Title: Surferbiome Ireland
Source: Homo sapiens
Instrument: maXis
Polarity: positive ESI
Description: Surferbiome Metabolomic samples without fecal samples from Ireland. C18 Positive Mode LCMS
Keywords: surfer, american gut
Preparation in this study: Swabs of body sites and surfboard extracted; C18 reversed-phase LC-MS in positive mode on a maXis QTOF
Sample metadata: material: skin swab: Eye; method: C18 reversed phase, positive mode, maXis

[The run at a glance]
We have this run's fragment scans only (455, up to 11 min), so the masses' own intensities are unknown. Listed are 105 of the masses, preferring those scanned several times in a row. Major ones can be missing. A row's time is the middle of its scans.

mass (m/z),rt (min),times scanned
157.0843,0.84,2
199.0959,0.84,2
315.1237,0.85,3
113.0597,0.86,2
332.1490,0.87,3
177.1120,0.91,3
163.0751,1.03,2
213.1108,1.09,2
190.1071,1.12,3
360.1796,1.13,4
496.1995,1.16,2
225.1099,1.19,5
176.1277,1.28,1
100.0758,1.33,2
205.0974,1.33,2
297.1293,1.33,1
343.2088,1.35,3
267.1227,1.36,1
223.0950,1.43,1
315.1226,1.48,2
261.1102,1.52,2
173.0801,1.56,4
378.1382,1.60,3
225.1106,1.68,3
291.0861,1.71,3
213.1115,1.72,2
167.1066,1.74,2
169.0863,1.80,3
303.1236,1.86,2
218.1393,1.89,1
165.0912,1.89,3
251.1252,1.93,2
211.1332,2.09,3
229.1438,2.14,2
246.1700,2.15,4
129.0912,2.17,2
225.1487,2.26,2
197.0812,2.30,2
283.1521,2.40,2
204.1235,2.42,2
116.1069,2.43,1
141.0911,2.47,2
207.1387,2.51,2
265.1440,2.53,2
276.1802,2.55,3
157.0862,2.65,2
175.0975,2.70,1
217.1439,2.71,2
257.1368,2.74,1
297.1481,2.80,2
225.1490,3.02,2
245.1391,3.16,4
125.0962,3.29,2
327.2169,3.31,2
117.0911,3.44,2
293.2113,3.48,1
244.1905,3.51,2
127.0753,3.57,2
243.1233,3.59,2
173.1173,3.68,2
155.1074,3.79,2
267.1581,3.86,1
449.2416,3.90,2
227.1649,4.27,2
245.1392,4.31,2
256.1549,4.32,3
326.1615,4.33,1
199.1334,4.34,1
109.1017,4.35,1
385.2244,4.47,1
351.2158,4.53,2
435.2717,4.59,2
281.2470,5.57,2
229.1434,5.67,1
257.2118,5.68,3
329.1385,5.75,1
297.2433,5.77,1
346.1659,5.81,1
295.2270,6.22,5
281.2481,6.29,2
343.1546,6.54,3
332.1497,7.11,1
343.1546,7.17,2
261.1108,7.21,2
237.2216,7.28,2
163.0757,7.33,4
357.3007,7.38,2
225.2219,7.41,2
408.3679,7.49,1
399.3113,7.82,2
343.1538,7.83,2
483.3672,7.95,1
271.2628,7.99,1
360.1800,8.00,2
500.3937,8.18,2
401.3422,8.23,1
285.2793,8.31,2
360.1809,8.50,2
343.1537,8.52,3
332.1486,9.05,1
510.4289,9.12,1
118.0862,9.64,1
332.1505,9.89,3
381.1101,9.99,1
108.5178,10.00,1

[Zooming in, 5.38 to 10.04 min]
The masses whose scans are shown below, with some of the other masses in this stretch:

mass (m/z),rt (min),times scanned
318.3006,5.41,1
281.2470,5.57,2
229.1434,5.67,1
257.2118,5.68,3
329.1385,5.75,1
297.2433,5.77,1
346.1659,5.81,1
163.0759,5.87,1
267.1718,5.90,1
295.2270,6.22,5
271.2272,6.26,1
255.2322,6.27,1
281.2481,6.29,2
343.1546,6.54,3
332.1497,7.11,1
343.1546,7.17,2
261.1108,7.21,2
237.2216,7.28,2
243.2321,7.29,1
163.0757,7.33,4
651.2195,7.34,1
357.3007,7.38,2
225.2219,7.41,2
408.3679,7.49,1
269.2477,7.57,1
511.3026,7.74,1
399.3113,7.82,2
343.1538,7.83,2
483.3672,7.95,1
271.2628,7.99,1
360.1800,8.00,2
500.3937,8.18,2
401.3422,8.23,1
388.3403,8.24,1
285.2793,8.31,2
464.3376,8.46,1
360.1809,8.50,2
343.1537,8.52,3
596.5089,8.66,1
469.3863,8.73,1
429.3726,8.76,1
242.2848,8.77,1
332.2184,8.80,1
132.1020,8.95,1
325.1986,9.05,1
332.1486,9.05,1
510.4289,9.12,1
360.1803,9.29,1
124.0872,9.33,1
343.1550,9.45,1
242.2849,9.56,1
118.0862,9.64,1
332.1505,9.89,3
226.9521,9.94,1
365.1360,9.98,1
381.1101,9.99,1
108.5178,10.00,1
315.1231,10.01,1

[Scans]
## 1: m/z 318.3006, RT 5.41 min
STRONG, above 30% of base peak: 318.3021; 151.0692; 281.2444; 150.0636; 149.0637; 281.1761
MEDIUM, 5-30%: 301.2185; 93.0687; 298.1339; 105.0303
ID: Tentative composition C18H40NO3+. Much of the strong signal is not assigned to this ion.

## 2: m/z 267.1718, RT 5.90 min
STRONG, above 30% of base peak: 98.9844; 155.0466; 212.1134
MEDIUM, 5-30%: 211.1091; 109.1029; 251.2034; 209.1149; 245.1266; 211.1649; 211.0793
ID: [M+H]+ of C12H27O4P; best candidate, uncertain: Tributyl phosphate, CCCCOP(=O)(OCCCC)OCCCC.

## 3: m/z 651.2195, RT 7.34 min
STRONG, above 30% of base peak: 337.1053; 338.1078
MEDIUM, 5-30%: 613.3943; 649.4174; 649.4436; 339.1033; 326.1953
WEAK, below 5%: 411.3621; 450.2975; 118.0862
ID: Tentative composition C36H36NaO10+. A better scan would help confirm this. Estimated probability 0.84.

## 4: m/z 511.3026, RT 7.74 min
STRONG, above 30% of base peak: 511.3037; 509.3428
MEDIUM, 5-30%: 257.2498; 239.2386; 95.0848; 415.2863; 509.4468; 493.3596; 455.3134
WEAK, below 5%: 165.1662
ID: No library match. Formula: undetermined. Fragments with one fitting formula: 95.0848 C7H11+.

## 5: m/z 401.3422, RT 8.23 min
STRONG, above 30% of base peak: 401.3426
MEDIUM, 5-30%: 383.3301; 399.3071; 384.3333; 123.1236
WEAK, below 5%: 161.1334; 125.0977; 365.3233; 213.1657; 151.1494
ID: Tentative composition C27H45O2+. A better scan would help confirm this.

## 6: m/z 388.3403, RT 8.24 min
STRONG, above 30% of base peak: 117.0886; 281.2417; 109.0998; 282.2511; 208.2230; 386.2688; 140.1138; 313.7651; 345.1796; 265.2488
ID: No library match. Formula: undetermined.

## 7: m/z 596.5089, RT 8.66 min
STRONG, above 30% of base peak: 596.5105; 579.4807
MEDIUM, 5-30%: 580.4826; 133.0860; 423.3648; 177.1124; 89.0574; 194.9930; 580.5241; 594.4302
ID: Tentative composition C32H70NO8+.

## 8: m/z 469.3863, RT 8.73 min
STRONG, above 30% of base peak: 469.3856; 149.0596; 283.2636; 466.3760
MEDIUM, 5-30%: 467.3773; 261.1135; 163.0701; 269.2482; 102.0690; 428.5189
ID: Tentative composition C26H54NaO5+. This ion alone may not settle the call.

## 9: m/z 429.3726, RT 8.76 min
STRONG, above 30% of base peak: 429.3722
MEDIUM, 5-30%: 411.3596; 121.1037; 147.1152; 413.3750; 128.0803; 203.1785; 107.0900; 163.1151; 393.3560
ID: Ion formula C29H49O2+; adduct and structure open.

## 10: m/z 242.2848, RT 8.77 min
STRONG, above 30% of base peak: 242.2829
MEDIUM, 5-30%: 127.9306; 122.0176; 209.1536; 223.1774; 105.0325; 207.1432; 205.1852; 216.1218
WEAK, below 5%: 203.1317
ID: Ion formula C16H36N+; adduct and structure open.

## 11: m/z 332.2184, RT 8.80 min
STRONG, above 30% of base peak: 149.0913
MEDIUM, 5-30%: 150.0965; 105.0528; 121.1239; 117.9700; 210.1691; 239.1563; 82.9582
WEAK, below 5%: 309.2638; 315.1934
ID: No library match. Tentative formulas, best first: C15H30N3O5+, score 0.65. Top candidate: [M+H]+ of C15H29N3O5. Assuming C15H30N3O5+: fragments: 315.1934 C15H27N2O5+, 149.0913 C5H13N2O3+.

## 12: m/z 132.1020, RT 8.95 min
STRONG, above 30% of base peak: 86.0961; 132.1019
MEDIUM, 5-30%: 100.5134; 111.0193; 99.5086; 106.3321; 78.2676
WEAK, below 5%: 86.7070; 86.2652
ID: Tentatively Leucine, CC(C)CC(N)C(=O)O or a related isomer (C6H13NO2, [M+H]+). Estimated probability 0.57. Class: Carboxylic acids and derivatives.
Peak assignments:
- 86.0961 = C5H12N+ (loss of CH2O2)
- 132.1019 = C6H14NO2+ precursor

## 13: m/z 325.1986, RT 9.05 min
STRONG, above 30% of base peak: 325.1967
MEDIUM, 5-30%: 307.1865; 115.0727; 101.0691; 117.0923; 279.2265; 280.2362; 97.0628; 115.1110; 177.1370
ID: Tentative composition C16H30NaO5+. A better scan would help confirm this.

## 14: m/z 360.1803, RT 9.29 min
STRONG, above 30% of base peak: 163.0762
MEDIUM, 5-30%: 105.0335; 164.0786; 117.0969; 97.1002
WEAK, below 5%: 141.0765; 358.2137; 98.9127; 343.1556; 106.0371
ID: Tentative composition C20H26NO5+. A better scan would help confirm this. Estimated probability 0.75.
Peak assignments:
- 97.1002 = C7H13+
- 105.0335 = C7H5O+
- 163.0762 = C10H11O2+

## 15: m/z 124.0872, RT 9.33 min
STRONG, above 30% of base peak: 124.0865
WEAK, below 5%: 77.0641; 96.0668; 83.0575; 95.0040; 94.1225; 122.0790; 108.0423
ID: Tentative composition C6H10N3+.

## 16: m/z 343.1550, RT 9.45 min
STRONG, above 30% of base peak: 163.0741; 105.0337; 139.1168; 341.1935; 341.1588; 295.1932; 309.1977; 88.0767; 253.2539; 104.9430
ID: Ion formula C20H23O5+; adduct and structure open. Much of the strong signal is not assigned to this ion.

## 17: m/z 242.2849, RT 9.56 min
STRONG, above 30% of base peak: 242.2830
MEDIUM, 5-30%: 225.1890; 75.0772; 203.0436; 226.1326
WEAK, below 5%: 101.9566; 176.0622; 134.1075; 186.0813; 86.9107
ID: Tentative composition C16H36N+.

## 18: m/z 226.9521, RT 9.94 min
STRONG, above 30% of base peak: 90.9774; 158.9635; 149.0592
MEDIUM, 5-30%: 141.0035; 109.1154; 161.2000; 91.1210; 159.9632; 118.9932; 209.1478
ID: Likely salt cluster ion. A better scan would help confirm this. Estimated probability 0.95.

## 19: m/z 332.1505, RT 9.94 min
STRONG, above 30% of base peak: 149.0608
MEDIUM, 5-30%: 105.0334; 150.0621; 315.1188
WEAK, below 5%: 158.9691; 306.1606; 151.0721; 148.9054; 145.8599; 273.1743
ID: Ion formula C18H22NO5+; adduct and structure open. A better scan would help confirm this.

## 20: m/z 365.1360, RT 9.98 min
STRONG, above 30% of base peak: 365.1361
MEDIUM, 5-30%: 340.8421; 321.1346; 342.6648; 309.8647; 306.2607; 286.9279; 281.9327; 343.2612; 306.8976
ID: Tentative composition C20H22NaO5+. This ion alone may not settle the call.

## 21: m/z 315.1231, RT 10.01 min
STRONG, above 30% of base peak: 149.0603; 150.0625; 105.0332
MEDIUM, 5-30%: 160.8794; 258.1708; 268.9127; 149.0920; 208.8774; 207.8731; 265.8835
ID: Ion C18H19O5+, likely [M+H]+ of C18H18O5; structure open. Much of the strong signal is not assigned to this ion.

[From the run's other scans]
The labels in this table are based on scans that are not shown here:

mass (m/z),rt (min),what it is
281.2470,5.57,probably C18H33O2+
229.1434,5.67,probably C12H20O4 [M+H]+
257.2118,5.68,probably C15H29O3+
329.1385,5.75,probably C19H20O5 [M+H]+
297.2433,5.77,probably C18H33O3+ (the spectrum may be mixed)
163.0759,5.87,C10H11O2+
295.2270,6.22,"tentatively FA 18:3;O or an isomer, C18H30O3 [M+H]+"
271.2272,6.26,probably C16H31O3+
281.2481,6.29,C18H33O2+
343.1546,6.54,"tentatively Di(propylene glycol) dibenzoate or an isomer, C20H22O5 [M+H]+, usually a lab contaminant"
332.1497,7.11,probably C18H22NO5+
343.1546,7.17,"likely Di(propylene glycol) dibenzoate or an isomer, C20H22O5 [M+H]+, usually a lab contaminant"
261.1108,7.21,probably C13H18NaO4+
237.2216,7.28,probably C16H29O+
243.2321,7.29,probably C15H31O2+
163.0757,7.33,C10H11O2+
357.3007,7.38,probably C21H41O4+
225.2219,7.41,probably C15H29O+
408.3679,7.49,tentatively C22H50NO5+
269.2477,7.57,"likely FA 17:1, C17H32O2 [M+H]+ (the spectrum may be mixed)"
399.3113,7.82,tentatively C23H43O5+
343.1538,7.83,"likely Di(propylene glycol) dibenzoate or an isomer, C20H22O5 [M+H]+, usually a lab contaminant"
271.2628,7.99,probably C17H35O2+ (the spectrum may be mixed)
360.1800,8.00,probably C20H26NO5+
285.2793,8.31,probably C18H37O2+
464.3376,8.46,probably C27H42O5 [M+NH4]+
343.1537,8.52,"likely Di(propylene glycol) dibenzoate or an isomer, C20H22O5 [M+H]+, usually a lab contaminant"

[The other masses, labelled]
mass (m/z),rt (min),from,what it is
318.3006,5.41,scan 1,tentatively C18H40NO3+ (the spectrum may be mixed)
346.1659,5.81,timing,probably [M+NH4]+ of the molecule that gives 329.1385 (C19H20O5)
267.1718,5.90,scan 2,"tentatively Tributyl phosphate, C12H27O4P [M+H]+, usually a lab contaminant"
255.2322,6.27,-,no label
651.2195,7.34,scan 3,tentatively C36H36NaO10+
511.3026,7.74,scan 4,no label
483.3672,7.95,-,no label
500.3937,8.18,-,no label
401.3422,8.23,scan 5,tentatively C27H45O2+
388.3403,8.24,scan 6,no label
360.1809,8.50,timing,"probably [M+NH4]+ of the molecule that gives 343.1537 (likely Di(propylene glycol) dibenzoate or an isomer), usually a lab contaminant"
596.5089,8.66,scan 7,tentatively C32H70NO8+
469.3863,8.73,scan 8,tentatively C26H54NaO5+
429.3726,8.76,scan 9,probably C29H49O2+
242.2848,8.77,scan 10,probably C16H36N+
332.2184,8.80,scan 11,no label
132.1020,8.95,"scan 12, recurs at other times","tentatively Leucine or an isomer, C6H13NO2 [M+H]+ (perhaps background, or a peak's tail)"
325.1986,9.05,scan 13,tentatively C16H30NaO5+
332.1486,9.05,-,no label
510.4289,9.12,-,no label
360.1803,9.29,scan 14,tentatively C20H26NO5+
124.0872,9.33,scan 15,tentatively C6H10N3+
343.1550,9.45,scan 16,probably C20H23O5+ (the spectrum may be mixed)
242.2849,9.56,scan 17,tentatively C16H36N+
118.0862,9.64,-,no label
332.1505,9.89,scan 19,probably C18H22NO5+
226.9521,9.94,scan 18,probably a salt cluster ion
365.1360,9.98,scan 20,tentatively C20H22NaO5+
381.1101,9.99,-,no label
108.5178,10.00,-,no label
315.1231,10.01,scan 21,probably C18H18O5 [M+H]+ (the spectrum may be mixed)

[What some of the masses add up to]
- At 5.75 min, 2 masses probably come from one molecule, C19H20O5: 329.1385 [M+H]+ and 346.1659 [M+NH4]+.
- At 8.52 min, 2 masses probably come from one molecule, likely Di(propylene glycol) dibenzoate or an isomer (C20H22O5), usually a lab contaminant: 343.1537 [M+H]+ and 360.1809 [M+NH4]+.